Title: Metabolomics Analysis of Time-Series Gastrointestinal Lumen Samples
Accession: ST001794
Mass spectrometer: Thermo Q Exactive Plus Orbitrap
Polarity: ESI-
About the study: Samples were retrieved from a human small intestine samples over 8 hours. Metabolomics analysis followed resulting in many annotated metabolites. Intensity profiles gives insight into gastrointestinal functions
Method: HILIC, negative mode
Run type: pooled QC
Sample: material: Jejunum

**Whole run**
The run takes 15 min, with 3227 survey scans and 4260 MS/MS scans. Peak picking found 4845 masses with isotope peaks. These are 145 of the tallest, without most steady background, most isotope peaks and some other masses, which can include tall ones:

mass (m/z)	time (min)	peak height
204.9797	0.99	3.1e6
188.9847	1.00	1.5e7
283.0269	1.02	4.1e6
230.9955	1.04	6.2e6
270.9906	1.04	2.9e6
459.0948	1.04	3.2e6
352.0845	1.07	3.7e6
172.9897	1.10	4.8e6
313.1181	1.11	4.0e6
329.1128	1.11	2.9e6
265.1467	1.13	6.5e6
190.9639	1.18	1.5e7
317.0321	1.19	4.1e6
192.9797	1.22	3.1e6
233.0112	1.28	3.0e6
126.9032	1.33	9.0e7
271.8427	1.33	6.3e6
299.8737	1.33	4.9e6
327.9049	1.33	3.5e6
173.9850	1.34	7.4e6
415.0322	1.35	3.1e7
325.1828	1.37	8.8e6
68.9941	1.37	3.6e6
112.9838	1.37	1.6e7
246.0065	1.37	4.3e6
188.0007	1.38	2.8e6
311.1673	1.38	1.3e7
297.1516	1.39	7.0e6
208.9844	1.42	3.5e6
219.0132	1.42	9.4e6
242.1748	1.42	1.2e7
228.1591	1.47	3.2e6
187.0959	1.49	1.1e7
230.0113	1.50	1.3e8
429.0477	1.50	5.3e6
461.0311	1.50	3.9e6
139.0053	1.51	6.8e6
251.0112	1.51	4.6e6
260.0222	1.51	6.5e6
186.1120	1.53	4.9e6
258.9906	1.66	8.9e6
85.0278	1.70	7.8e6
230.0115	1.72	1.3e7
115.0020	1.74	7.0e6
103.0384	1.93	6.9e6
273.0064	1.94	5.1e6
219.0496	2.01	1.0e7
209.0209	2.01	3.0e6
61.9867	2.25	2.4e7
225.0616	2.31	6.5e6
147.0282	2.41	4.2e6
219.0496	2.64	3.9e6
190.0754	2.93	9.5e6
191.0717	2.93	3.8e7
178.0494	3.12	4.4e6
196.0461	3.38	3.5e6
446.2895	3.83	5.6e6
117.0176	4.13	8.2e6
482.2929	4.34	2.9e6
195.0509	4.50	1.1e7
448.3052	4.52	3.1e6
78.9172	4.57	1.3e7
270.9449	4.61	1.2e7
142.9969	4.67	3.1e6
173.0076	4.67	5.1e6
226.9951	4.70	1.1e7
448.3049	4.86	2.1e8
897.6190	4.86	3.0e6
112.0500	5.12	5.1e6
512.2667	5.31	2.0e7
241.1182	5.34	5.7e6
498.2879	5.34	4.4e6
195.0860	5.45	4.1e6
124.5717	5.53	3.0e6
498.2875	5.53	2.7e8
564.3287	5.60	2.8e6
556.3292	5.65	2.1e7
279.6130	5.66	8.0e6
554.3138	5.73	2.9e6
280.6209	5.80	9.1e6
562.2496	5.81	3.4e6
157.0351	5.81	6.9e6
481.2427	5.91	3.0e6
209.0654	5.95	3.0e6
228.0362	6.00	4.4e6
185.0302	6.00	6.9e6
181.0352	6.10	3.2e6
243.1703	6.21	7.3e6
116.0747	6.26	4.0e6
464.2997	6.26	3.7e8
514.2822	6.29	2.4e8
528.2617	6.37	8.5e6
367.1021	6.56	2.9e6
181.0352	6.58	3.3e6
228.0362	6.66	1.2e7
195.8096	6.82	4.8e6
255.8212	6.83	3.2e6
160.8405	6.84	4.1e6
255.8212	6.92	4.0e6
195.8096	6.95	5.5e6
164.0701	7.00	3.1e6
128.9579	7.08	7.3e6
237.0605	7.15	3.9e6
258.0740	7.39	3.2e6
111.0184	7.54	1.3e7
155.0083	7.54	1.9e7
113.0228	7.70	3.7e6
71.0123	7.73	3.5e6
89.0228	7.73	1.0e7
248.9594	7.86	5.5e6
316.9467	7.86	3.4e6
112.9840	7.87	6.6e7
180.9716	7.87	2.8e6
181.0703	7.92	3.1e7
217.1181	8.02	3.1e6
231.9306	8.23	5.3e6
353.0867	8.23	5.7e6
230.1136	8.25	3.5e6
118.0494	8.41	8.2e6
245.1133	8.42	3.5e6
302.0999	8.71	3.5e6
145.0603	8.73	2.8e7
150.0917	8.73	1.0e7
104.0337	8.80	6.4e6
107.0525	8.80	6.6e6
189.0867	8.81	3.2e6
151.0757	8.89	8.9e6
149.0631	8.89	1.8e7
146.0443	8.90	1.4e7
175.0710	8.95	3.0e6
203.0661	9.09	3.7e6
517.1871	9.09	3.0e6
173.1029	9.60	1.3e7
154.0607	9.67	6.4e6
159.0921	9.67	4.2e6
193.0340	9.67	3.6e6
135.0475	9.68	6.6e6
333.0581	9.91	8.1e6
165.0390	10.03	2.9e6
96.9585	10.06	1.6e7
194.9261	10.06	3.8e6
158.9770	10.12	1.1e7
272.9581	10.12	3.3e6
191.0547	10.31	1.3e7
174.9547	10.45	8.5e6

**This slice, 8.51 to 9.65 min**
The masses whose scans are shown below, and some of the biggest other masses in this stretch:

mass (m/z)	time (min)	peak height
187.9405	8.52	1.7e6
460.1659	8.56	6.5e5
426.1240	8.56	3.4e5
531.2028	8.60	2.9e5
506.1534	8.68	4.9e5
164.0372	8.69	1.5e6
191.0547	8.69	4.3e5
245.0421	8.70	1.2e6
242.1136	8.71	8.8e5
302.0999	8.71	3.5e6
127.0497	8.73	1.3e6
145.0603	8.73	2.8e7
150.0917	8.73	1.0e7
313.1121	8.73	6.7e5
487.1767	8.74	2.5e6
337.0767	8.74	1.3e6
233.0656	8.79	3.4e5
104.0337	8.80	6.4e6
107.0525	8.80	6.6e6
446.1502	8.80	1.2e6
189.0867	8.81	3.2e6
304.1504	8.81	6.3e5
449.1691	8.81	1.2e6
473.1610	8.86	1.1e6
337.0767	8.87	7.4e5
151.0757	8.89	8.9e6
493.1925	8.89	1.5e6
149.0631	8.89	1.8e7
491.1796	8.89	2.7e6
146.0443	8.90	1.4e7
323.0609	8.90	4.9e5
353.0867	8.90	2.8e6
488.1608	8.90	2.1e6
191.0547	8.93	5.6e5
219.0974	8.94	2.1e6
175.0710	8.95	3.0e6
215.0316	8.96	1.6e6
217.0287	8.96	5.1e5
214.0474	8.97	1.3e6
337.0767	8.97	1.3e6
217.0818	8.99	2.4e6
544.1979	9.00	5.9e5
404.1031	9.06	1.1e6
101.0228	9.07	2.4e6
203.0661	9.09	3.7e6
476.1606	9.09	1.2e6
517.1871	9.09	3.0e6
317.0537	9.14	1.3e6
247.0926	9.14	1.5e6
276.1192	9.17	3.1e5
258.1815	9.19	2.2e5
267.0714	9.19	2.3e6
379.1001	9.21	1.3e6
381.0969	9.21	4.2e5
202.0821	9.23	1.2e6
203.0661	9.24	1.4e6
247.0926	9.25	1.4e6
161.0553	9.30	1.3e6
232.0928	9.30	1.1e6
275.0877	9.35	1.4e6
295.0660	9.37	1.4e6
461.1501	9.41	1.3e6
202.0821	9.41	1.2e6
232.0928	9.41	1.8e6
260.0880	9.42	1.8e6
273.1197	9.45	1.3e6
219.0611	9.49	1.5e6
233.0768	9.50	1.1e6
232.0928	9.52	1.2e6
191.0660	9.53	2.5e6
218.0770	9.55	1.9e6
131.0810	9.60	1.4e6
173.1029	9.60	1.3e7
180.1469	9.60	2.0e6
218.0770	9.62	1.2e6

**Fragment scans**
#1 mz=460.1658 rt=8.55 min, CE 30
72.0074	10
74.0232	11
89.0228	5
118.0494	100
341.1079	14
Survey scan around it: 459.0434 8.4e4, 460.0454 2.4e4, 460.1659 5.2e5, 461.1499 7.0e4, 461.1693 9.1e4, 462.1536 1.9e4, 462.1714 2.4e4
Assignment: Ion formula probably C16H30NO14-.
Peak formulas, by exact mass: 118.0494 C4H8NO3-; 89.0228 C3H5O3-; 74.0232 C2H4NO2-; 72.0074 C2H2NO2-

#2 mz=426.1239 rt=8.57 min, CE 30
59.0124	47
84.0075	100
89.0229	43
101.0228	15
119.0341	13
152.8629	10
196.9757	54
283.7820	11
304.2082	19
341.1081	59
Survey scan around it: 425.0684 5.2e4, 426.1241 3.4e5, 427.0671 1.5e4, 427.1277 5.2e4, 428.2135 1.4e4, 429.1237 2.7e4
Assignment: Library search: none. Formula: undetermined. Fragments with one fitting formula: 89.0229 C3H5O3-, 84.0075 C3H2NO2-, 59.0124 C2H3O2-. Often a marker: 89.0229 (lactate); isomers are possible.

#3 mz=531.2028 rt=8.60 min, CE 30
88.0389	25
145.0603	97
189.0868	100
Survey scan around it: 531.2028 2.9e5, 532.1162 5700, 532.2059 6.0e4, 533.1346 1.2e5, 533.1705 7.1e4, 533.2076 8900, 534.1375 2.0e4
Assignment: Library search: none. Candidate ion formulas, none certain: C19H35N2O15-, score 0.21. Fragments with one fitting formula: 88.0389 C3H6NO2-.

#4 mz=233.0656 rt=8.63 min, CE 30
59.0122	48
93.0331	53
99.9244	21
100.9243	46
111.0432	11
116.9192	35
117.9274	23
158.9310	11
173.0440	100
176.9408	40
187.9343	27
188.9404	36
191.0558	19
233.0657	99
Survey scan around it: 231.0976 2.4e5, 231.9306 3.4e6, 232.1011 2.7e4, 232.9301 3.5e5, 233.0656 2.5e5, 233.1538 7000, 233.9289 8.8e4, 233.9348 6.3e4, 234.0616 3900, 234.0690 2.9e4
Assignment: Ion formula C9H13O7-; adduct and structure open. The spectrum may be mixed.

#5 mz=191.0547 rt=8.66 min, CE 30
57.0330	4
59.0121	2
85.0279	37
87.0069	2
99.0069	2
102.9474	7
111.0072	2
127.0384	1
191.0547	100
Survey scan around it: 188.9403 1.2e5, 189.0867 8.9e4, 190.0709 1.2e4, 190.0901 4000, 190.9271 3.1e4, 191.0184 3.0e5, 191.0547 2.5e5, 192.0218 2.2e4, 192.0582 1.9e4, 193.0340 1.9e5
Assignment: [M-H]- of C7H12O6, probably Quinic acid, O=C(O)C1(O)CC(O)C(O)C(O)C1. The spectrum may be mixed.
Ranked candidates for C7H12O6 [M-H]-: 0.81 Quinic acid, O=C(O)C1(O)CC(O)C(O)C(O)C1; 0.19 something else
Peak formulas, by exact mass: 191.0547 C7H11O6- (precursor); 127.0384 C6H7O3-; 111.0072 C5H3O3-; 99.0069 C4H3O3-; 87.0069 C3H3O3-; 85.0279 C4H5O2-; 59.0121 C2H3O2- acetate or sugar cross-ring ion; 57.0330 C3H5O-

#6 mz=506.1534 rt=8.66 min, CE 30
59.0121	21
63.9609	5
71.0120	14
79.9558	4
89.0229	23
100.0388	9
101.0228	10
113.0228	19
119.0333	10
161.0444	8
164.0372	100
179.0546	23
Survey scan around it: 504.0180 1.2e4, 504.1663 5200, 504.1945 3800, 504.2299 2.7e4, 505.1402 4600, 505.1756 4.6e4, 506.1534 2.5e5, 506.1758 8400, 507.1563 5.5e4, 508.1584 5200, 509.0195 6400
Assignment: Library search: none. Formula: undetermined. Fragments with one fitting formula: 89.0229 C3H5O3-, 71.0120 C3H3O2-, 59.0121 C2H3O2-. Often a marker: 89.0229 (lactate); isomers are possible.

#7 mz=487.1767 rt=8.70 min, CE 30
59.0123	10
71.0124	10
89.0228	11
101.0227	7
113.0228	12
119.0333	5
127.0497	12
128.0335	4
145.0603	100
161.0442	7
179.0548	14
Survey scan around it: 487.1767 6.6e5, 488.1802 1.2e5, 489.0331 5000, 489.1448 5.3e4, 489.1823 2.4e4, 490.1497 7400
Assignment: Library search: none. Candidate ion formulas, none certain: C17H31N2O14-, score 0.20. Fragments with one fitting formula: 89.0228 C3H5O3-, 71.0124 C3H3O2-, 59.0123 C2H3O2-.

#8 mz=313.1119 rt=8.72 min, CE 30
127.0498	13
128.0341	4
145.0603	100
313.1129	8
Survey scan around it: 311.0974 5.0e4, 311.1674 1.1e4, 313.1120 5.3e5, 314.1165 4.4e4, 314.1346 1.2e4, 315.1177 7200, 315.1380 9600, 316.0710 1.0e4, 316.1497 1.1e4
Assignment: Ion formula probably C12H17N4O6-.
Peak formulas, by exact mass: 313.1129 C12H17N4O6- (precursor); 145.0603 C5H9N2O3-; 128.0341 C5H6NO3-; 127.0498 C5H7N2O2-

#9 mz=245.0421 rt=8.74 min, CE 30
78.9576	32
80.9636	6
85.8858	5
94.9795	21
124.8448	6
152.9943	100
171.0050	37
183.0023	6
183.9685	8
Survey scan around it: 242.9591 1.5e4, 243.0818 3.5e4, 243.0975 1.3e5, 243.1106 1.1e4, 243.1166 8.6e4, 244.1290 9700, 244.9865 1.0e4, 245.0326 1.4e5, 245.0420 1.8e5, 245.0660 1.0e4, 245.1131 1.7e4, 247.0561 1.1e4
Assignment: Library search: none. Candidate ion formulas, none certain: C6H14O8P-, score 0.49.

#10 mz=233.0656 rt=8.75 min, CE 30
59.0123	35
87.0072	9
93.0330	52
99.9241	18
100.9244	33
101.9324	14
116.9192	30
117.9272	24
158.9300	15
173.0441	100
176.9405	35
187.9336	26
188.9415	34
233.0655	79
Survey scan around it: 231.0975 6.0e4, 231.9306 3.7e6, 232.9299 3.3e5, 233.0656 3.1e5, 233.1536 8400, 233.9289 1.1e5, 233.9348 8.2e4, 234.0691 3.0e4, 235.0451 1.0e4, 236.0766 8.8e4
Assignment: Ion formula C9H13O7-; adduct and structure open. The spectrum may be mixed.

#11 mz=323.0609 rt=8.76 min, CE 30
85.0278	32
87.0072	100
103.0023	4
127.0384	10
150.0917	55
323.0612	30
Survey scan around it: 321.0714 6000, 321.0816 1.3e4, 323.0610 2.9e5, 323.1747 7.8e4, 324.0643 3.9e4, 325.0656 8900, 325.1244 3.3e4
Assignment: C11H15O11-; most likely C11H16O11 as [M-H]-. No structure assigned.
Peak formulas, by exact mass: 323.0612 C11H15O11- (precursor); 127.0384 C6H7O3-; 103.0023 C3H3O4-; 87.0072 C3H3O3-; 85.0278 C4H5O2-

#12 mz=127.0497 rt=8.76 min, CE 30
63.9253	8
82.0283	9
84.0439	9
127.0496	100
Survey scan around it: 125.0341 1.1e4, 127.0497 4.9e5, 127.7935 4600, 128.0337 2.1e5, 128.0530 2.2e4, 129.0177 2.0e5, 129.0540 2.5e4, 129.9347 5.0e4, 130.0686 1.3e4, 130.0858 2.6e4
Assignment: Appears at about the same time as scan 8, whose fragments include this mass, so it may be a piece formed before the scan. Going by this scan only: Ion formula probably C5H7N2O2-. Possibly formed in the source.
Peak formulas, by exact mass: 127.0496 C5H7N2O2- (precursor); 84.0439 C4H6NO-; 82.0283 C4H4NO-

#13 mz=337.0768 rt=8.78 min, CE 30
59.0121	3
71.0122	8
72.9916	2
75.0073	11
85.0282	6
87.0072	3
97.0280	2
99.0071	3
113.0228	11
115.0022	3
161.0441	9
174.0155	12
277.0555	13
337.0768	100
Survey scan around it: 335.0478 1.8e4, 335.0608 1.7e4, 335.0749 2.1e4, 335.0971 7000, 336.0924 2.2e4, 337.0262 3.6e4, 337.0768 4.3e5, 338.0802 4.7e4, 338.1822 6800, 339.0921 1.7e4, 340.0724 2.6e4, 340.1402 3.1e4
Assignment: Ion formula C12H17O11-; adduct and structure open.
Peak formulas, by exact mass: 337.0768 C12H17O11- (precursor); 277.0555 C10H13O9-; 161.0441 C6H9O5-; 115.0022 C4H3O4-; 113.0228 C5H5O3-; 99.0071 C4H3O3-; 97.0280 C5H5O2-; 87.0072 C3H3O3-; 85.0282 C4H5O2-; 75.0073 C2H3O3-; 72.9916 C2HO3-; 71.0122 C3H3O2-; 59.0121 C2H3O2-

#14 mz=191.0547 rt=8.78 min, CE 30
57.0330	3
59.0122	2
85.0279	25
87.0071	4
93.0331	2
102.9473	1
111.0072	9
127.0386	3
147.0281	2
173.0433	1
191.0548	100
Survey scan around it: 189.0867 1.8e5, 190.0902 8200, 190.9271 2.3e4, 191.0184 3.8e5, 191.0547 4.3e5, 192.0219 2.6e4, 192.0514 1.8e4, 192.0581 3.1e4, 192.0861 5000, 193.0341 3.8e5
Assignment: [M-H]- of C7H12O6. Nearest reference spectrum Quinic acid, OC(=O)C1(O)CC(O)C(O)C(O)C1; the fit is partial, so an isomer is as likely.
Peak formulas, by exact mass: 191.0548 C7H11O6- (precursor); 173.0433 C7H9O5-; 127.0386 C6H7O3-; 93.0331 C6H5O-; 87.0071 C3H3O3-; 85.0279 C4H5O2-; 59.0122 C2H3O2-

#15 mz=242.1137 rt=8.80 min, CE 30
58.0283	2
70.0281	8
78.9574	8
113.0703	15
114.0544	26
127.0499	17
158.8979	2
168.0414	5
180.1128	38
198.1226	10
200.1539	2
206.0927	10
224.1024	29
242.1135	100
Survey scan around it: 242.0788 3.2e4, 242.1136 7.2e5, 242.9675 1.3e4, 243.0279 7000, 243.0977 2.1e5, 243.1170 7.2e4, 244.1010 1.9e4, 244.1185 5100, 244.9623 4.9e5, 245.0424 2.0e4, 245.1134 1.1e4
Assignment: [M-H]- of C10H17N3O4. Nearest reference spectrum Pro-Gln, NC(=O)CCC(NC(=O)C1CCCN1)C(=O)O; the fit is partial, so an isomer is as likely.
Peak formulas, by exact mass: 242.1135 C10H16N3O4- (precursor); 224.1024 C10H14N3O3-; 206.0927 C10H12N3O2-; 198.1226 C9H16N3O2-; 180.1128 C9H14N3O-; 127.0499 C5H7N2O2-; 114.0544 C5H8NO2-; 113.0703 C5H9N2O-

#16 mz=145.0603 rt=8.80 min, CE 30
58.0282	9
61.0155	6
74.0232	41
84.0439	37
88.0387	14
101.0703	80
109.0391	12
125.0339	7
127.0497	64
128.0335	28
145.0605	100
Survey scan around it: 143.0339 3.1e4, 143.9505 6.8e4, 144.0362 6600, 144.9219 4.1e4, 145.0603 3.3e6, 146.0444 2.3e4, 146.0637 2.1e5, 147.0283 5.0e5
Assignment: Putatively Glutamine (C5H10N2O3, [M-H]-): NC(=O)CCC(N)C(=O)O Stereochemistry is not determined.
Peak formulas, by exact mass: 145.0605 C5H9N2O3- (precursor); 128.0335 C5H6NO3-; 127.0497 C5H7N2O2-; 109.0391 C5H5N2O-; 101.0703 C4H9N2O-; 84.0439 C4H6NO-; 74.0232 C2H4NO2- glycinate; 58.0282 C2H4NO-

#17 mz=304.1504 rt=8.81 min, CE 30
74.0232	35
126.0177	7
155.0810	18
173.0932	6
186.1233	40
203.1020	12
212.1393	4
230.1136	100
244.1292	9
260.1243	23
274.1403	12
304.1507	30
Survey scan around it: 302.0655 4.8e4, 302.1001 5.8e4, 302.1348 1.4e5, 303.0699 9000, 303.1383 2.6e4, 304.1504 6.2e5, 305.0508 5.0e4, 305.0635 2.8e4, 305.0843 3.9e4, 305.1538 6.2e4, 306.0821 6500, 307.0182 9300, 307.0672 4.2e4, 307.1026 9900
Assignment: Ion formula C12H22N3O6-; adduct and structure open.
Peak formulas, by exact mass: 304.1507 C12H22N3O6- (precursor); 274.1403 C11H20N3O5-; 212.1393 C10H18N3O2-; 203.1020 C8H15N2O4-; 186.1233 C8H16N3O2-; 155.0810 C7H11N2O2-; 126.0177 C5H4NO3-; 74.0232 C2H4NO2-

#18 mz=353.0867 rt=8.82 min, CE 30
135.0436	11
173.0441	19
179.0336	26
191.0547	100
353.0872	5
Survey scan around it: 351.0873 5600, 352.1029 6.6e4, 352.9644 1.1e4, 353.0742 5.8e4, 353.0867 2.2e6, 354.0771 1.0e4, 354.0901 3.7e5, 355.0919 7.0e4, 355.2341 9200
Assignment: Level 2: Chlorogenic Acid | C16H18O9 | [M-H]- | O=C(C=Cc1ccc(O)c(O)c1)OC1CC(O)(C(=O)O)CC(O)C1O The spectrum does not separate it from Cryptochlorogenic acid (O=C(C=Cc1ccc(O)c(O)c1)OC1C(O)CC(O)(C(=O)O)CC1O).
Peak formulas, by exact mass: 353.0872 C16H17O9- (precursor); 191.0547 C7H11O6-; 179.0336 C9H7O4-; 173.0441 C7H9O5-; 135.0436 C8H7O2-

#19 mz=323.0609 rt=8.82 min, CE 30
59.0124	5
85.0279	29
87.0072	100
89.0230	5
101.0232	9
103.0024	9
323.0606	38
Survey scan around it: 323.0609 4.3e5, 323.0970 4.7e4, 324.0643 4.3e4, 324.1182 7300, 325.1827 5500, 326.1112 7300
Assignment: C11H15O11-; most likely C11H16O11 as [M-H]-. No structure assigned.
Ranked candidates for C11H16O11 [M-H]-: 0.06 O=C(O)CC(O)(CC(=O)C(=O)C(O)C(O)C(O)CO)C(=O)O (in silico); 0.05 CC(=O)C(=O)OOC(=O)CC1(O)OC(CO)C(O)C(O)C1O; 0.89 something else
Peak formulas, by exact mass: 323.0606 C11H15O11- (precursor); 103.0024 C3H3O4-; 101.0232 C4H5O3-; 89.0230 C3H5O3-; 87.0072 C3H3O3-; 85.0279 C4H5O2-; 59.0124 C2H3O2-

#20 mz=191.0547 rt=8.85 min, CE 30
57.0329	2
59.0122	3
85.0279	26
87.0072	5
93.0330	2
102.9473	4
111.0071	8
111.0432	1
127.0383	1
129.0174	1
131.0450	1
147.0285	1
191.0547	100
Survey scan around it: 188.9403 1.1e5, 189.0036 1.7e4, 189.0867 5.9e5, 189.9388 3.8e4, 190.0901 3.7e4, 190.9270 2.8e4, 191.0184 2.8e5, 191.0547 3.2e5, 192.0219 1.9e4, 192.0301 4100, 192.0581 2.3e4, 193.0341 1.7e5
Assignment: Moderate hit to Quinic acid, C1(O)CC(O)(C(=O)O)CC(O)C1O; C7H12O6 as [M-H]-. The formula is firmer than the structure.
Peak formulas, by exact mass: 191.0547 C7H11O6- (precursor); 127.0383 C6H7O3-; 111.0432 C6H7O2-; 93.0330 C6H5O-; 87.0072 C3H3O3-; 85.0279 C4H5O2-; 59.0122 C2H3O2-

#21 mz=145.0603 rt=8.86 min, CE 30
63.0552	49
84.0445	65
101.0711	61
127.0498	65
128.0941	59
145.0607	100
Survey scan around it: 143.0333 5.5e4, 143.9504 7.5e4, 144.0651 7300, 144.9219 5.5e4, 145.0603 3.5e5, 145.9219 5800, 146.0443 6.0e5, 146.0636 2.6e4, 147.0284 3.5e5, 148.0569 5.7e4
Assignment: Ion formula C5H9N2O3-; adduct and structure open. Possibly formed in the source.
Peak formulas, by exact mass: 145.0607 C5H9N2O3- (precursor); 127.0498 C5H7N2O2-; 101.0711 C4H9N2O-; 84.0445 C4H6NO-

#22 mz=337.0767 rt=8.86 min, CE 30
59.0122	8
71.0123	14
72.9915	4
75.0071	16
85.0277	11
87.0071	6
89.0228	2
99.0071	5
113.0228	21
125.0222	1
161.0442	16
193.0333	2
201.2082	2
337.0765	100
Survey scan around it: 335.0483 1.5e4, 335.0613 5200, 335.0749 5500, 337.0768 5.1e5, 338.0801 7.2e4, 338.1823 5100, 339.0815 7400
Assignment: C12H17O11-; most likely C12H18O11 as [M-H]-. No structure assigned. Likely class: Organooxygen compounds.
Peak formulas, by exact mass: 337.0765 C12H17O11- (precursor); 193.0333 C6H9O7-; 161.0442 C6H9O5-; 125.0222 C6H5O3-; 113.0228 C5H5O3-; 99.0071 C4H3O3-; 89.0228 C3H5O3-; 87.0071 C3H3O3-; 85.0277 C4H5O2-; 75.0071 C2H3O3-; 72.9915 C2HO3-; 71.0123 C3H3O2-; 59.0122 C2H3O2-

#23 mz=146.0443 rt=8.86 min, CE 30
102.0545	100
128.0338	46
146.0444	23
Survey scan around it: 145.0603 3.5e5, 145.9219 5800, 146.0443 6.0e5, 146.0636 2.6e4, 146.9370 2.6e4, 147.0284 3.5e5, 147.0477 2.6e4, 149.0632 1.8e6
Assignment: C5H8NO4-; most likely C5H9NO4 as [M-H]-. No structure assigned.
Ranked candidates for C5H9NO4 [M-H]-: 0.47 glutamic acid, NC(CCC(=O)O)C(=O)O; 0.14 threo-beta-Methylaspartic acid, CC(C(=O)O)C(N)C(=O)O; 0.09 3-Aminopentanedioic acid, NC(CC(=O)O)CC(=O)O; 0.30 something else
Peak formulas, by exact mass: 146.0444 C5H8NO4- (precursor); 128.0338 C5H6NO3-; 102.0545 C4H8NO2-

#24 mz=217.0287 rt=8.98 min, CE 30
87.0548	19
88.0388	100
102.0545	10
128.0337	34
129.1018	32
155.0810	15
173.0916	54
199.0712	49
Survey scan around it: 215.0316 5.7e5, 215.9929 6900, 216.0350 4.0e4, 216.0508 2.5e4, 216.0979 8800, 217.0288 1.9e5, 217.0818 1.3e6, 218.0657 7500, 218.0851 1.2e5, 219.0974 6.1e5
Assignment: Ion formula probably C5H12O7P-. The selected precursor is its M+2 isotope peak. The spectrum may be mixed.

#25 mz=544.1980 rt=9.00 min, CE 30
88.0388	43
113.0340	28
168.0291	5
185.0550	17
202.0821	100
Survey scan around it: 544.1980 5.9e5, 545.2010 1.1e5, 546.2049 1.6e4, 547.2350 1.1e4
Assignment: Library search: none. Candidate ion formulas, none certain: C19H34N3O15-, score 0.18. Fragments with one fitting formula: 88.0388 C3H6NO2-.

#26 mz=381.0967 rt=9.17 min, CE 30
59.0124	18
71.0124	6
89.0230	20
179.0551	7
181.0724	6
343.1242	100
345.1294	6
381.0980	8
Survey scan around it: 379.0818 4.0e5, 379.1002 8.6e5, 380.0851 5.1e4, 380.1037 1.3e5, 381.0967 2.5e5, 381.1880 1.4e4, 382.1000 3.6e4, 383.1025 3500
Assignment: Tentatively maltitol, OCC(O)C(O)C(OC1OC(CO)C(O)C(O)C1O)C(O)CO or a related isomer (C12H24O11, [M+Cl]-). The selected precursor is its M+2 isotope peak.

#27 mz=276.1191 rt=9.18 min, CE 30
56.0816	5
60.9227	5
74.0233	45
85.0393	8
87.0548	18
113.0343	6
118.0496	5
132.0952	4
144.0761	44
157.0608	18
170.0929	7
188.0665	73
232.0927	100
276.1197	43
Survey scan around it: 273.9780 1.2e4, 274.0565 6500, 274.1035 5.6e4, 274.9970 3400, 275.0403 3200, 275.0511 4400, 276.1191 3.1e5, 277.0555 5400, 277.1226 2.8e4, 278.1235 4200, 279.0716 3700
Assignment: C10H18N3O6-; most likely C10H19N3O6 as [M-H]-. No structure assigned.
Ranked candidates for C10H19N3O6 [M-H]-: 0.19 Thr-Thr-Gly, CC(O)C(N)C(=O)NC(C(=O)NCC(=O)O)C(C)O; 0.04 Thr-Gly-Thr, CC(O)C(N)C(=O)NCC(=O)NC(C(=O)O)C(C)O; 0.77 something else
Peak formulas, by exact mass: 276.1197 C10H18N3O6- (precursor); 188.0665 C6H10N3O4-; 157.0608 C6H9N2O3-; 144.0761 C5H10N3O2-; 118.0496 C4H8NO3-; 113.0343 C4H5N2O2-; 87.0548 C3H7N2O-; 85.0393 C3H5N2O-; 74.0233 C2H4NO2-

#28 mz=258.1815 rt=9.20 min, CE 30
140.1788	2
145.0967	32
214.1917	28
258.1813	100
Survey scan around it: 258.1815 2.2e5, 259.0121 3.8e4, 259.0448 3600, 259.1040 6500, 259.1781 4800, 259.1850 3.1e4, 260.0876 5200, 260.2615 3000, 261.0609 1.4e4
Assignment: C12H24N3O3-; most likely C12H25N3O3 as [M-H]-. No structure assigned.
Peak formulas, by exact mass: 258.1813 C12H24N3O3- (precursor); 214.1917 C11H24N3O-; 145.0967 C6H13N2O2-

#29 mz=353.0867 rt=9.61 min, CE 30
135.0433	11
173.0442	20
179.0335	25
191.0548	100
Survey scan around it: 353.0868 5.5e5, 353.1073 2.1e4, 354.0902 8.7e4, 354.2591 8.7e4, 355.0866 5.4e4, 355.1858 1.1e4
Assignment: Chlorogenic Acid, C16H18O9, [M-H]-, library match (level 2). SMILES C(=O)(O)C1(O)CC(O)C(O)C(OC(=O)C=Cc2ccc(O)c(O)c2)C1 The spectrum does not separate it from Cryptochlorogenic acid (O=C(C=Cc1ccc(O)c(O)c1)OC1C(O)CC(O)(C(=O)O)CC1O).
Peak formulas, by exact mass: 191.0548 C7H11O6-; 179.0335 C9H7O4-; 173.0442 C7H9O5-; 135.0433 C8H7O2-

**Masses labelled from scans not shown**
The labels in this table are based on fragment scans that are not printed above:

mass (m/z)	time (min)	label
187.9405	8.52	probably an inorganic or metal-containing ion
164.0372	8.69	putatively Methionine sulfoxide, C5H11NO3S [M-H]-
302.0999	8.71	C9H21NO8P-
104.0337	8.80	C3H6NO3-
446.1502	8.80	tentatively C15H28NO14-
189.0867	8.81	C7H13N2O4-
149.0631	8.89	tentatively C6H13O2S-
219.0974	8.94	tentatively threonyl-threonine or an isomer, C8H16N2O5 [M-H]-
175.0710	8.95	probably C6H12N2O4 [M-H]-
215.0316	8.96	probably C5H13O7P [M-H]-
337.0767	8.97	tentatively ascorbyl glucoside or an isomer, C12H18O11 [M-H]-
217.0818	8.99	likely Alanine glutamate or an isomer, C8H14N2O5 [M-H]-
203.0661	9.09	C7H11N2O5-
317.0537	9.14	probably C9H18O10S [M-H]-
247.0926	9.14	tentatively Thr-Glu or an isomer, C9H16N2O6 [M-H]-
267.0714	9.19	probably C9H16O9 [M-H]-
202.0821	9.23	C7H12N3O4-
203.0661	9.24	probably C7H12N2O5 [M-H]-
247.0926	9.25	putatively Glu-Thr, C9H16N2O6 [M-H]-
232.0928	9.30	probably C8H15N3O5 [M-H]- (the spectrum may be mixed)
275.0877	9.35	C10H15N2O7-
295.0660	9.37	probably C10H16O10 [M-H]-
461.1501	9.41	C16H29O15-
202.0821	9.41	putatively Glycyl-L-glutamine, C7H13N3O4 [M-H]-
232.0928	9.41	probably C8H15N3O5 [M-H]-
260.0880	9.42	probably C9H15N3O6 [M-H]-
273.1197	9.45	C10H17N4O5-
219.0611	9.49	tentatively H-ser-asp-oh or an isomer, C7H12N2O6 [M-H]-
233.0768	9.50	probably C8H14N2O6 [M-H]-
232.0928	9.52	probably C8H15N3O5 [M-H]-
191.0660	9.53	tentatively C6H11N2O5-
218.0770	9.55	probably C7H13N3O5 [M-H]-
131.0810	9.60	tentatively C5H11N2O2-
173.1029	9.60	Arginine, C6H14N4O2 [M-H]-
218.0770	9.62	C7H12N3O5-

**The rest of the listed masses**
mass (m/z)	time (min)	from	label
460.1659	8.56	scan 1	tentatively C16H30NO14-
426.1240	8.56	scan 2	unlabelled
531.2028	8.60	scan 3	unlabelled
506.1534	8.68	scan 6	unlabelled
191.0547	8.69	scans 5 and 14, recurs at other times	likely Quinic acid, C7H12O6 [M-H]- (the spectrum may be mixed) (perhaps background, or a peak's tail)
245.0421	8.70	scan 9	unlabelled
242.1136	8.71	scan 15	tentatively Pro-Gln or an isomer, C10H17N3O4 [M-H]-
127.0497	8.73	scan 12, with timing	probably [M-H-H2O]- of the molecule that gives 145.0603 (putatively Glutamine)
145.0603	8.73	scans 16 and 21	putatively Glutamine, C5H10N2O3 [M-H]-
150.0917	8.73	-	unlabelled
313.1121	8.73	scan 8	tentatively C12H17N4O6-
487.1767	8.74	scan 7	unlabelled
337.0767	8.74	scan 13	C12H17O11-
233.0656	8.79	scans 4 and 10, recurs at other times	probably C9H13O7- (the spectrum may be mixed) (perhaps background, or a peak's tail)
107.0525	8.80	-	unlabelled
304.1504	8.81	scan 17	C12H22N3O6-
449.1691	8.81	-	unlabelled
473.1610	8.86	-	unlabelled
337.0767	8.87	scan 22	probably C12H18O11 [M-H]-
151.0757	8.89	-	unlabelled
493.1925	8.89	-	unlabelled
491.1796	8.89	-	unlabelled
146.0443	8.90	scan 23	probably C5H9NO4 [M-H]-
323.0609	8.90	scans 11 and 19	probably C11H16O11 [M-H]-
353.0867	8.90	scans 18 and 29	putatively Chlorogenic Acid or an isomer, C16H18O9 [M-H]-
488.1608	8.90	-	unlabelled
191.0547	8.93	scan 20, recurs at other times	tentatively Quinic acid or an isomer, C7H12O6 [M-H]- (perhaps background, or a peak's tail)
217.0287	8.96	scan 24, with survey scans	probably an isotope peak of 215.0316
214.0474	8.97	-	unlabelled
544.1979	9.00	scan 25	unlabelled
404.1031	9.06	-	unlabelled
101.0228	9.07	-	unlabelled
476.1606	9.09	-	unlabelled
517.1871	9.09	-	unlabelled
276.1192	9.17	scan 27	probably C10H19N3O6 [M-H]-
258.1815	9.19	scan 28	probably C12H25N3O3 [M-H]-
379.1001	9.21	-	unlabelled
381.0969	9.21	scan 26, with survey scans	probably an isotope peak of 379.1001
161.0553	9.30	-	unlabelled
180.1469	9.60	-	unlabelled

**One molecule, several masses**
- At 8.73 min, 2 masses probably come from one molecule, putatively Glutamine (C5H10N2O3): 145.0603 [M-H]- and 127.0497 [M-H-H2O]-.